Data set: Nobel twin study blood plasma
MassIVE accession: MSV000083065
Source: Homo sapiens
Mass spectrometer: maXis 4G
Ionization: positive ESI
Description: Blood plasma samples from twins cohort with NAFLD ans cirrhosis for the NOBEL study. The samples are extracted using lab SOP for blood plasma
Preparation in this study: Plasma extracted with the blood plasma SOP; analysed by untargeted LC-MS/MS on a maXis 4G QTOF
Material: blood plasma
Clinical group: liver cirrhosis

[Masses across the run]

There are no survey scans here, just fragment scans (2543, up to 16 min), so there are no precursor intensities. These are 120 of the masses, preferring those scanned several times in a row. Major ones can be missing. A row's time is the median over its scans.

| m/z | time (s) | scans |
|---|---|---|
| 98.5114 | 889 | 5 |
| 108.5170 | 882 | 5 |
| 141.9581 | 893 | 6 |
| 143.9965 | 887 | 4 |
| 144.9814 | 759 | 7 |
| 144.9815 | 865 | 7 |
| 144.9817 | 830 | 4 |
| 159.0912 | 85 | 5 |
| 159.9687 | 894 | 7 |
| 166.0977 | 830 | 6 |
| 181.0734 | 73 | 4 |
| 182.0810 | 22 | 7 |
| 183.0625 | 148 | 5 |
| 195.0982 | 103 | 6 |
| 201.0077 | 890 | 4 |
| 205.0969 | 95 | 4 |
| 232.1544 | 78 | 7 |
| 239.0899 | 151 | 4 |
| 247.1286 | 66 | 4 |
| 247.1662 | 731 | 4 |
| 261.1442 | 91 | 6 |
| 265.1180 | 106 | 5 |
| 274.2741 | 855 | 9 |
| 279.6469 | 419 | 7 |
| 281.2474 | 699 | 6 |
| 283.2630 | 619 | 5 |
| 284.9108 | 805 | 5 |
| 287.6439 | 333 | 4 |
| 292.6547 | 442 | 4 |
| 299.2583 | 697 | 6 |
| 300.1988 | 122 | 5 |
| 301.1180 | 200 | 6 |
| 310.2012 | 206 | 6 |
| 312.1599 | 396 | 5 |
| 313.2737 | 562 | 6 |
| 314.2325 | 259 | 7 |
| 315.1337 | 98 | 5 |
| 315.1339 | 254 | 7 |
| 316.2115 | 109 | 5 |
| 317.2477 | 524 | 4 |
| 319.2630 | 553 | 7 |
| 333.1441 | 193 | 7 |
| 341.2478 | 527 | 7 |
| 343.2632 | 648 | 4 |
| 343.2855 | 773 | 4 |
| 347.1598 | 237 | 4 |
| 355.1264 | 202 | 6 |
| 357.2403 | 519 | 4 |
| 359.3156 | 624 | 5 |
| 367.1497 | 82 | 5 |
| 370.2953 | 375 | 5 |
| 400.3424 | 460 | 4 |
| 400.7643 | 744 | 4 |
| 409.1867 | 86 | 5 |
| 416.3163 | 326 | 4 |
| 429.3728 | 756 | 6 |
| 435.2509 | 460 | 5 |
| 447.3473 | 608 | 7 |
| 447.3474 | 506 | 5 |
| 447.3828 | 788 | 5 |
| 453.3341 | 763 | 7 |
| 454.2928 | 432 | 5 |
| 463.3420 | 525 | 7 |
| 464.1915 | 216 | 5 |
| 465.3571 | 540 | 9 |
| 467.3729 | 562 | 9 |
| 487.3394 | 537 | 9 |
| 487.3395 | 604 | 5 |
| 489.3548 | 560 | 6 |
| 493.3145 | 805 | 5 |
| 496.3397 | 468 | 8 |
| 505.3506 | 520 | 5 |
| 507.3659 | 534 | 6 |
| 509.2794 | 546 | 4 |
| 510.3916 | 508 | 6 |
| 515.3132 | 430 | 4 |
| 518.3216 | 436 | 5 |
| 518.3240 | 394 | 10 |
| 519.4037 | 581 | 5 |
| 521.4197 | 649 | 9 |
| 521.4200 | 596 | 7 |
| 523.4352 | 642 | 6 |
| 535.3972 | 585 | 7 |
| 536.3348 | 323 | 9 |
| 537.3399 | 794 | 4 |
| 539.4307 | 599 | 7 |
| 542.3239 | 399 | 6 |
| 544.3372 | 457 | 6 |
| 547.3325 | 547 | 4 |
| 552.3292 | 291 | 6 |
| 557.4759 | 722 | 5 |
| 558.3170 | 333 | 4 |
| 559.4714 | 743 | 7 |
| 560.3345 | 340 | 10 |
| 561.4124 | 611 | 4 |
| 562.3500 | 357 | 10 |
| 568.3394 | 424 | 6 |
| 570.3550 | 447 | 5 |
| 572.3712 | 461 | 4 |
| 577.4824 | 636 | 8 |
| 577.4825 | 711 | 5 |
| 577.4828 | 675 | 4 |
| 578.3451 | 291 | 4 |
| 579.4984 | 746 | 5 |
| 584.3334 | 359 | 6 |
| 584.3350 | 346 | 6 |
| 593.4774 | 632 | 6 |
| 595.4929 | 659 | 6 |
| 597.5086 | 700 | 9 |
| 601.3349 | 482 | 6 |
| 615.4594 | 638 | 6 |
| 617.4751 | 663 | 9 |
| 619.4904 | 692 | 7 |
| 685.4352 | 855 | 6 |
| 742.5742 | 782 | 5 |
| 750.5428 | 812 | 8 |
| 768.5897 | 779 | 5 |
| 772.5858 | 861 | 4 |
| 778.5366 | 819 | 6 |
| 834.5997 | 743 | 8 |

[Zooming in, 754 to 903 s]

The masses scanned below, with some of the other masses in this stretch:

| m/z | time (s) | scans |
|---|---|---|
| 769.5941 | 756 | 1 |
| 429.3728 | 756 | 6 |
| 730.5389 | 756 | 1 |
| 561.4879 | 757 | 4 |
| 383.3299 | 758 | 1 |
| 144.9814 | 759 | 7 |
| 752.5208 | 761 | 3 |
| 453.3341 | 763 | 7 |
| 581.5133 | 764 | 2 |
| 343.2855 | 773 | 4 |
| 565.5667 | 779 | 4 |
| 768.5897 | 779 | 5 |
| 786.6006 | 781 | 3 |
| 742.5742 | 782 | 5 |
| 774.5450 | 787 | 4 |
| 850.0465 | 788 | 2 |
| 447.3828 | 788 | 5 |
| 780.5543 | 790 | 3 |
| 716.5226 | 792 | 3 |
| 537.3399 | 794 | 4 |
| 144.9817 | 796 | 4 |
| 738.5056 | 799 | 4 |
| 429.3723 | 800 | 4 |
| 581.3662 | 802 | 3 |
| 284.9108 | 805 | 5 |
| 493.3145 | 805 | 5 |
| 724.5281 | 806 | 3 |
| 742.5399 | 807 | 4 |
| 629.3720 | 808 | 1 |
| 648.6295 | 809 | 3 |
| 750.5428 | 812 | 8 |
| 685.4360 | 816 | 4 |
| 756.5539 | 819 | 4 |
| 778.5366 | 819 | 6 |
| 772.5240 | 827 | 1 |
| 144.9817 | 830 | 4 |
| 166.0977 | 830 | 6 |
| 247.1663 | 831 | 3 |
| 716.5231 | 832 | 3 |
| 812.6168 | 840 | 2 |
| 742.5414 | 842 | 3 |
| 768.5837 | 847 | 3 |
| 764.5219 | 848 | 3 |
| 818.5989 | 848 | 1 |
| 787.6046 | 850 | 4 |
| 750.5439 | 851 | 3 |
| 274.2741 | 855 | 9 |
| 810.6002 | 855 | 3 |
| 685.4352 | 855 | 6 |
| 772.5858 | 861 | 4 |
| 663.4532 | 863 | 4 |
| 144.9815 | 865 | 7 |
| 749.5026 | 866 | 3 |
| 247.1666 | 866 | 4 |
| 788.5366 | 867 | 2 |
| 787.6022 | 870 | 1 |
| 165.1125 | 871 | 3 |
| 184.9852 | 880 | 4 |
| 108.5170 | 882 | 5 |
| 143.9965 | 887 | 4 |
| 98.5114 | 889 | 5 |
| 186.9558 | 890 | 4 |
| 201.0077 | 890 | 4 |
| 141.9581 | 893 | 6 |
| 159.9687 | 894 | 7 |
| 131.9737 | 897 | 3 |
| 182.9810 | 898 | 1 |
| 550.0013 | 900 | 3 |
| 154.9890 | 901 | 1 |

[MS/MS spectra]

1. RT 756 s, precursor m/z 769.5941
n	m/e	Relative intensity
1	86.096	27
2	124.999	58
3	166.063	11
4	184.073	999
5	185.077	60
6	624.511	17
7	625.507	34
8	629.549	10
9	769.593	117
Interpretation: Probably PC O-36:4, C44H82NO7P, as [M+H]+. The selected precursor is its M+1 isotope peak.

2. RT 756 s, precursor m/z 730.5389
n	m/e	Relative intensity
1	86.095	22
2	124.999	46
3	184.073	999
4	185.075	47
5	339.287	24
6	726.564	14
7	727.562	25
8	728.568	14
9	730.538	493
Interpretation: phosphatidylcholine; PC 32:2; C40H76NO8P; [M+H]+.
Peak assignments:
730.538 C40H77NO8P+ (precursor)
184.073 C5H15NO4P+
124.999 C2H6O4P+

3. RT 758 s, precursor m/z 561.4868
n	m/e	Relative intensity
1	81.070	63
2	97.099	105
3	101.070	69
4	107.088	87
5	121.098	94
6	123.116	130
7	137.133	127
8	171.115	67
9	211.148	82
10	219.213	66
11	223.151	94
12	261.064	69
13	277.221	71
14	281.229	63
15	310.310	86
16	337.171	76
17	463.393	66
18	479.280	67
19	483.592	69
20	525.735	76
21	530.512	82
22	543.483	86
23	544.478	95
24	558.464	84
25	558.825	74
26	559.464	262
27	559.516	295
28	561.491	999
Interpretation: Small ions: 171.115 C13H15+, 123.116 C9H15+, 81.070 C6H9+. Formula: undetermined. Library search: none.

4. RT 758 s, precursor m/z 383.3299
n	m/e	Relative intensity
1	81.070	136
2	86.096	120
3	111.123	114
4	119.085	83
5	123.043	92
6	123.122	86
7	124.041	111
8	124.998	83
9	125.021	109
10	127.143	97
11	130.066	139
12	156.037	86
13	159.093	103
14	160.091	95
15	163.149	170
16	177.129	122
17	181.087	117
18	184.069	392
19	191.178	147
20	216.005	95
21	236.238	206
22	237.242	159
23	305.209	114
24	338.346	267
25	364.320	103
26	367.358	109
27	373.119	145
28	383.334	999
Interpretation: Small ions: 119.085 C9H11+, 86.096 C5H12N+, 81.070 C6H9+. Possible markers: 86.096 (leucine or isoleucine immonium). Formula: undetermined. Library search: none.

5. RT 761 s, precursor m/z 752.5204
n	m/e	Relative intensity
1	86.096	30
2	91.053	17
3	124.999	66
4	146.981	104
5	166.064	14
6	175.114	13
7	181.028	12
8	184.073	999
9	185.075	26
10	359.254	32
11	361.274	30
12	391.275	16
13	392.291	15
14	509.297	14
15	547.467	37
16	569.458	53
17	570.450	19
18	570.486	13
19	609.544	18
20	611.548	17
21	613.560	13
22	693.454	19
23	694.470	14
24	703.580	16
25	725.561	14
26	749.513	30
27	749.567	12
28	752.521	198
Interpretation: Comes out with scan 2, and the two masses fit one molecule, C40H76NO8P, as [M+H]+ there and [M+Na]+ here. Going by this scan only: Likely formula C42H74NO8P ([M+H]+, ion C42H75NO8P+). This scan alone may not settle the call.
Peak assignments:
752.521 C42H75NO8P+ (precursor)
184.073 C5H15NO4P+
124.999 C2H6O4P+

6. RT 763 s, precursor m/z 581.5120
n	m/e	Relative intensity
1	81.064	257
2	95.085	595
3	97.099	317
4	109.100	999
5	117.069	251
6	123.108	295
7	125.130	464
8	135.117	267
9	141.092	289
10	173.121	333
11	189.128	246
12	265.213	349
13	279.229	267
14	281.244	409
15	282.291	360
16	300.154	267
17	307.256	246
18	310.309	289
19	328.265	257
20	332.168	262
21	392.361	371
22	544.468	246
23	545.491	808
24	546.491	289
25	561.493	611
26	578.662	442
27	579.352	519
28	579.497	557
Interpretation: Neutral losses: 2 H2O to 545.491. Small ions: 117.069 C9H9+, 109.100 C8H13+, 95.085 C7H11+. Formula: undetermined. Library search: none.

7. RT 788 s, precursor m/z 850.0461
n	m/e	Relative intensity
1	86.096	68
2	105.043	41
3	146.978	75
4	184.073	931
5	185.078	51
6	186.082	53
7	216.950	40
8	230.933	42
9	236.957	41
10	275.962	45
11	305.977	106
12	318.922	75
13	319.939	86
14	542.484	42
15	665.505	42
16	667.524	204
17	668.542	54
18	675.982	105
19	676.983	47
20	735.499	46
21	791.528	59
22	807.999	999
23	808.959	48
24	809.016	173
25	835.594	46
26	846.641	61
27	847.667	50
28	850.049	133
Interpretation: Neutral losses: C3H6 to 807.999. Small ions: 86.096 C5H12N+. Formula: undetermined. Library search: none.

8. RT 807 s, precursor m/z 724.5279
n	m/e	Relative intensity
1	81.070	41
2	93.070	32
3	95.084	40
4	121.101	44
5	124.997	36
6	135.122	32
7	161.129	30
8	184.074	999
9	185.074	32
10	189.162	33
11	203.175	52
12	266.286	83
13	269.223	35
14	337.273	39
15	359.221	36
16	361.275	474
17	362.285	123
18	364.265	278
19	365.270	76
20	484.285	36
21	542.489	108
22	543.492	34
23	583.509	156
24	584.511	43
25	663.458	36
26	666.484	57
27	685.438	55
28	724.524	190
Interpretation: The ion is C41H75NO7P+. This scan alone may not settle the call.

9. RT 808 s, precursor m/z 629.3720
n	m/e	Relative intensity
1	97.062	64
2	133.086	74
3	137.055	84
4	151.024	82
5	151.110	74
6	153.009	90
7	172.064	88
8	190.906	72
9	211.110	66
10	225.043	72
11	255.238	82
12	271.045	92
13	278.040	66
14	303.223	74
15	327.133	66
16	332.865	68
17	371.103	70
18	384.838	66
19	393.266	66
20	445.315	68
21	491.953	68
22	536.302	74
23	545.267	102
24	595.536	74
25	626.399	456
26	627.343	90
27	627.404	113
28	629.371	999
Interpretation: Small ions: 133.086 C6H13O3+. Possible markers: 133.086 (polyethylene glycol unit). Formula: undetermined. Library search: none.

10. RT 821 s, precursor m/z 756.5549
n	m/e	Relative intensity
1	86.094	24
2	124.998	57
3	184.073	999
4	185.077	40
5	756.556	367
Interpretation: Likely formula C42H78NO8P ([M+H]+, ion C42H79NO8P+). Class: Glycerophospholipids.
Peak assignments:
756.556 C42H79NO8P+ (precursor)
184.073 C5H15NO4P+

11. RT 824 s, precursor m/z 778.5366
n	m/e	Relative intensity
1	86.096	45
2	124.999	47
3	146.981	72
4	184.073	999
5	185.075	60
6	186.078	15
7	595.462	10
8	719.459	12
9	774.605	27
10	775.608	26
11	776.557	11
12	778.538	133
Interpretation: Comes out with scan 10, and together they fit one molecule, C42H78NO8P, as [M+H]+ there and [M+Na]+ here. So this ion is probably C42H78NNaO8P+.
Peak assignments:
778.538 C42H78NNaO8P+ (precursor)
146.981 C2H5NaO4P+
86.096 C5H12N+

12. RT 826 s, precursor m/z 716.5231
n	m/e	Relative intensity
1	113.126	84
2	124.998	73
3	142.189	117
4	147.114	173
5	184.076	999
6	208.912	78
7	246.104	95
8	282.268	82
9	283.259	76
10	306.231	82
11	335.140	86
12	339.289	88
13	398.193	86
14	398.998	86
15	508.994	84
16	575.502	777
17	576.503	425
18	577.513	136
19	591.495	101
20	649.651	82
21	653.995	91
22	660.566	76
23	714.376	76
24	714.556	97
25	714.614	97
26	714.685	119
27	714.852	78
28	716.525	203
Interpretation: The ion is C39H75NO8P+.
Peak assignments:
716.525 C39H75NO8P+ (precursor)
591.495 C37H67O5+
575.502 C37H67O4+
398.193 C16H33NO8P+
339.289 C21H39O3+
335.140 C18H24O4P+
184.076 C12H10NO+

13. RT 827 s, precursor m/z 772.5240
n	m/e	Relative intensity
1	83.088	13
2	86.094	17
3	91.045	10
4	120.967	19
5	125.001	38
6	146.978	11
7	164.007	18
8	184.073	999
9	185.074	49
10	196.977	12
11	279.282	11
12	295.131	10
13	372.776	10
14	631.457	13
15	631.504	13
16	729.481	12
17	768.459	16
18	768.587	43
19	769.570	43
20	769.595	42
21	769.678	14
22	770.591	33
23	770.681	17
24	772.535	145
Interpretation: Best ion formula, uncertain: C43H76NNaO7P+. This scan alone may not settle the call.

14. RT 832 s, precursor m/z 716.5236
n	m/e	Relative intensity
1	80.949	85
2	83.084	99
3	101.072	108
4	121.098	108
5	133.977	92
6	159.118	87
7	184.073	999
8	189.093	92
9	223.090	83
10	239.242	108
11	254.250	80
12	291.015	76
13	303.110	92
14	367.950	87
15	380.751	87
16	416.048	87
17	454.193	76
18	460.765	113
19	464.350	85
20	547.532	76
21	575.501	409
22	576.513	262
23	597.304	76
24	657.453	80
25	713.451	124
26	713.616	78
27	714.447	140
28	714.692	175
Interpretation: The ion is C39H75NO8P+.
Peak assignments:
575.501 C37H67O4+
464.350 C24H51NO5P+
184.073 C5H15NO4P+

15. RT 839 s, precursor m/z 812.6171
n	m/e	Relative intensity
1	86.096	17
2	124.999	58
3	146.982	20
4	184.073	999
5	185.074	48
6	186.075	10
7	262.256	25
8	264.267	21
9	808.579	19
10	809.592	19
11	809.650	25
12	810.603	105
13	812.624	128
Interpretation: PC 38:3, C46H86NO8P, [M+H]+; phosphatidylcholine by its class-specific fragments.
Peak assignments:
184.073 C5H15NO4P+
124.999 C2H6O4P+

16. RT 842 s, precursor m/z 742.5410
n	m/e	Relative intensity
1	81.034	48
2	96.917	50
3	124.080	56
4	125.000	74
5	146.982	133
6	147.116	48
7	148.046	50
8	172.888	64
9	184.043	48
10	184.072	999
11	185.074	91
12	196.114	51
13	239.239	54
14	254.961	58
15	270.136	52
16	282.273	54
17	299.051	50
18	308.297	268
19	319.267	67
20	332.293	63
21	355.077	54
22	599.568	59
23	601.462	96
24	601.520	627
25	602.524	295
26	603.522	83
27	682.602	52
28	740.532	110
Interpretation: The ion is C41H77NO8P+. This scan alone may not settle the call.
Peak assignments:
332.293 C22H38NO+
184.072 C5H15NO4P+
147.116 C11H15+
125.000 C2H6O4P+
81.034 C5H5O+

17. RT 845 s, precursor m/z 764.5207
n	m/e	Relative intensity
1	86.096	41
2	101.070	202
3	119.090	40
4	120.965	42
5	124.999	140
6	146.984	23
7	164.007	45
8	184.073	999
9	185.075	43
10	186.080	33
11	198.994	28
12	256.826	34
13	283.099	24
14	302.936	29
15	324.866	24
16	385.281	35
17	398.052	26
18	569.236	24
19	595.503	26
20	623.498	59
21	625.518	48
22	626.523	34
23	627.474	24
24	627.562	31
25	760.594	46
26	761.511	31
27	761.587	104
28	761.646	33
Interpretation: Best ion formula, uncertain: C43H75NO8P+. Class: Glycerophospholipids.
Peak assignments:
625.518 C41H69O4+
184.073 C5H15NO4P+
124.999 C2H6O4P+
86.096 C5H12N+

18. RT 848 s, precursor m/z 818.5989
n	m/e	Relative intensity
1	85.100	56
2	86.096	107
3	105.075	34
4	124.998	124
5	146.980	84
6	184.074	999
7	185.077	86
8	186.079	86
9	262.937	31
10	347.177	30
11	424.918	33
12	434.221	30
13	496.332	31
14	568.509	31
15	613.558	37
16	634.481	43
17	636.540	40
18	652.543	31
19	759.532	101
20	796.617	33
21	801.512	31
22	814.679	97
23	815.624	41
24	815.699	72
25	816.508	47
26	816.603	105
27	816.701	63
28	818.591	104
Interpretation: A weak lead: PC O-40:8, C48H82NO7P, [M+H]+. The selected precursor is its M+2 isotope peak.

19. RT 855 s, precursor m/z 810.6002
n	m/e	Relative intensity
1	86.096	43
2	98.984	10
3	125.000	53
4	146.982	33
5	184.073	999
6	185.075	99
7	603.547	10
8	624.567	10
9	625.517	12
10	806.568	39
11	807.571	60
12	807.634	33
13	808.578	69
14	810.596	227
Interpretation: Likely formula C46H84NO8P ([M+H]+, ion C46H85NO8P+).
Peak assignments:
810.596 C46H85NO8P+ (precursor)
184.073 C5H15NO4P+
125.000 C2H6O4P+
86.096 C5H12N+

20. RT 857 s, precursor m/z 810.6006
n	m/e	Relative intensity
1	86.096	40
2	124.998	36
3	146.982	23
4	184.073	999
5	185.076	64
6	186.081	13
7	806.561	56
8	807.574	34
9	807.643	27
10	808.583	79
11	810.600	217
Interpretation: Likely formula C46H84NO8P ([M+H]+, ion C46H85NO8P+).
Peak assignments:
810.600 C46H85NO8P+ (precursor)
184.073 C5H15NO4P+

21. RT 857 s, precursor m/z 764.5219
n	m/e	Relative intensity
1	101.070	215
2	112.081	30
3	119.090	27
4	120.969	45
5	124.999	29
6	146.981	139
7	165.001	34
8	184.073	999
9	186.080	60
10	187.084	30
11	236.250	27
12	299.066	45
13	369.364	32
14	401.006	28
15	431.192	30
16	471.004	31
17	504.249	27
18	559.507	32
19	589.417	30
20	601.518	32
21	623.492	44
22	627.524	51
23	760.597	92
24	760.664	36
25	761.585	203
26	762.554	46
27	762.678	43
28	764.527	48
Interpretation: Best ion formula, uncertain: C43H75NO8P+.
Peak assignments:
764.527 C43H75NO8P+ (precursor)
299.066 C13H16O6P+
184.073 C5H15NO4P+
120.969 C2H2O4P+

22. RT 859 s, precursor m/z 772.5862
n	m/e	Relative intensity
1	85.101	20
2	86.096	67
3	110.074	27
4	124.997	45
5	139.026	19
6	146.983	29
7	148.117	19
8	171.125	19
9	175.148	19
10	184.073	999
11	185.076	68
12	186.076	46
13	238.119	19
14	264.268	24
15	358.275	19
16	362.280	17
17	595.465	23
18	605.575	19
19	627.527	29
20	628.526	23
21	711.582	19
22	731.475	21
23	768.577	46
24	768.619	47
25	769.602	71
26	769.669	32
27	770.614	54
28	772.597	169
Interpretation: Likely formula C43H82NO8P ([M+H]+, ion C43H83NO8P+).
Peak assignments:
184.073 C5H15NO4P+
86.096 C5H12N+

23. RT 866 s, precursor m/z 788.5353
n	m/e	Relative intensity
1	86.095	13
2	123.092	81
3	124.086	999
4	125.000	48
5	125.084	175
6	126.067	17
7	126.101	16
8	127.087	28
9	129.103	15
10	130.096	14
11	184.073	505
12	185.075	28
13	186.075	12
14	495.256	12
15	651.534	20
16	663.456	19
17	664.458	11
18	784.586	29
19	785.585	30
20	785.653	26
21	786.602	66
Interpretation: Small ions: 124.086 C6H10N3+, 123.092 C7H11N2+. Formula: undetermined. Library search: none.

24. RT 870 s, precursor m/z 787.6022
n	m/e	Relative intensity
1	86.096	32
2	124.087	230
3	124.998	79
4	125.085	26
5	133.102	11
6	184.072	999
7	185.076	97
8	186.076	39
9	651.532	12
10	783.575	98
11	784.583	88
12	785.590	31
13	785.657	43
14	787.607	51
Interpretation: The ion is C44H85NO8P+. The selected precursor is its M+1 isotope peak.

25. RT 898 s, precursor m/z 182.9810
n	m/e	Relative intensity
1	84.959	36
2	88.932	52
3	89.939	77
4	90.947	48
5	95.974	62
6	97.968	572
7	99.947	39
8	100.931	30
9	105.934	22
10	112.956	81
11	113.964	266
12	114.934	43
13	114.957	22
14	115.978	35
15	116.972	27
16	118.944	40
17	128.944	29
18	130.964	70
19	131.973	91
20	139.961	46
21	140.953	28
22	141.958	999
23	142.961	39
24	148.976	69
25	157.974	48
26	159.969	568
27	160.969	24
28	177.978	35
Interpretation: Likely inorganic or metal-containing ion.

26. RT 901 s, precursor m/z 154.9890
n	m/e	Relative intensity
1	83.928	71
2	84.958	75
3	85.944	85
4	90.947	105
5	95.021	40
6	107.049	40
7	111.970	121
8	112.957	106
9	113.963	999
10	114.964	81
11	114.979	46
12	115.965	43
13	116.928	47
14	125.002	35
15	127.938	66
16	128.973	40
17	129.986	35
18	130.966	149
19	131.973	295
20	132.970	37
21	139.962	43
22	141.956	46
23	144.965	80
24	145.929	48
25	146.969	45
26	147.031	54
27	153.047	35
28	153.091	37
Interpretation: Likely inorganic or metal-containing ion.

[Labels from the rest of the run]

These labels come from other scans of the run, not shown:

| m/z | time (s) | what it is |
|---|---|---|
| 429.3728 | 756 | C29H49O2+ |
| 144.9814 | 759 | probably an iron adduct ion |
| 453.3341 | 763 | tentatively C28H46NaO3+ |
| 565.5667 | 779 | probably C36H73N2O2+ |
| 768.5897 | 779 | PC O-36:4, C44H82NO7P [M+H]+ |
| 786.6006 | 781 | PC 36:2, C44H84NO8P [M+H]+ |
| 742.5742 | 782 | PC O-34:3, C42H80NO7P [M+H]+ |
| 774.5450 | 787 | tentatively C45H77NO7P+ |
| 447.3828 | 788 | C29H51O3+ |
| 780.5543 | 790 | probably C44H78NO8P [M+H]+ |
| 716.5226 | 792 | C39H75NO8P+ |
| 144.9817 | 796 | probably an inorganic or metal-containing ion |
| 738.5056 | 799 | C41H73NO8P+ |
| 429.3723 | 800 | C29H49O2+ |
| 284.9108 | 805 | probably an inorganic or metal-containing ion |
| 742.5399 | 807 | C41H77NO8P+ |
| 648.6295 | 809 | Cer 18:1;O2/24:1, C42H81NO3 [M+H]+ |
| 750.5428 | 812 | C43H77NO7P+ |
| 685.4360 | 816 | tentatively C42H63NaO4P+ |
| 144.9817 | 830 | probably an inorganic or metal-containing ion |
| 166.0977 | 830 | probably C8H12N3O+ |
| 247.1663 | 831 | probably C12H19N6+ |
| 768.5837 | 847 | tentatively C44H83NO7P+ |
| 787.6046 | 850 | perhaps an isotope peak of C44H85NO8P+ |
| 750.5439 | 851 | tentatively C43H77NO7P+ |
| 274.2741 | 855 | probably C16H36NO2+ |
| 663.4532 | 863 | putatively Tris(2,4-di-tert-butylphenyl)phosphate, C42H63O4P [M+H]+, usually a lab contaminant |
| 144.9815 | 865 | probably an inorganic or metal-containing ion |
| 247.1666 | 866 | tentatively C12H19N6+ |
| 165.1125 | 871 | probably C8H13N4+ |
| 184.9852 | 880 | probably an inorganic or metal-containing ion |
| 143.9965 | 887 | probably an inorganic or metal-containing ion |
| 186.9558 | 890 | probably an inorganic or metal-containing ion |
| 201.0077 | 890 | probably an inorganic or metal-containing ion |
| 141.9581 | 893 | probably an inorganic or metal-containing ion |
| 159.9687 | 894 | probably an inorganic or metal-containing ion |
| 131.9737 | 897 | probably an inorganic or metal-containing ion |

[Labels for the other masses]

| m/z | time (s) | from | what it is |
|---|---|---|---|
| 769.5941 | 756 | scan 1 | perhaps an isotope peak of C44H83NO7P+ |
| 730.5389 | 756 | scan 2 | PC 32:2, C40H76NO8P [M+H]+ |
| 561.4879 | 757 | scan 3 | no label |
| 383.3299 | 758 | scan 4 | no label |
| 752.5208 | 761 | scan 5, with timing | probably C42H74NO8P [M+H]+, though it may just be [M+Na]+ of the molecule that gives 730.5389 (PC 32:2) |
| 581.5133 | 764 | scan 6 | no label |
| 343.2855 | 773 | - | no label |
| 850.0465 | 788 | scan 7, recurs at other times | no label (perhaps background, or a peak's tail) |
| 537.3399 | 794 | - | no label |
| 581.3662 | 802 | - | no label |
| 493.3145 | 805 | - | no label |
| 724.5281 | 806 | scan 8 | probably C41H75NO7P+ |
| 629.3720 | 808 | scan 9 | no label |
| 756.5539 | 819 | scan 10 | probably C42H78NO8P [M+H]+ |
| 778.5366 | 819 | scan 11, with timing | probably [M+Na]+ of the molecule that gives 756.5539 (C42H78NO8P) |
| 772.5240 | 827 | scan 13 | tentatively C43H76NNaO7P+ |
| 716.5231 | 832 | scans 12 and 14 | C39H75NO8P+ |
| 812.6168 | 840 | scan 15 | PC 38:3, C46H86NO8P [M+H]+ |
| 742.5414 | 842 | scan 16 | probably C41H77NO8P+ |
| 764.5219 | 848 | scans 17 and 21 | tentatively C43H75NO8P+ |
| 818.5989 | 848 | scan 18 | perhaps an isotope peak of C48H83NO7P+ |
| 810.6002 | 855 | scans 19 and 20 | probably C46H84NO8P [M+H]+ |
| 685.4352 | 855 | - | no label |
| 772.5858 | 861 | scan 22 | probably C43H82NO8P [M+H]+ |
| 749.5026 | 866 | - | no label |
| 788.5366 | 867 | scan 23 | no label |
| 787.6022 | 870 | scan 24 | perhaps an isotope peak of C44H85NO8P+ |
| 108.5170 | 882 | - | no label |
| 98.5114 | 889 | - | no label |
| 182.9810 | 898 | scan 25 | probably an inorganic or metal-containing ion |
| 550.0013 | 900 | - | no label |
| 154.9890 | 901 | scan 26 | probably an inorganic or metal-containing ion |

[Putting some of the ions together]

- At 819 s, 2 masses probably come from one molecule, C42H78NO8P: 756.5539 [M+H]+ and 778.5366 [M+Na]+.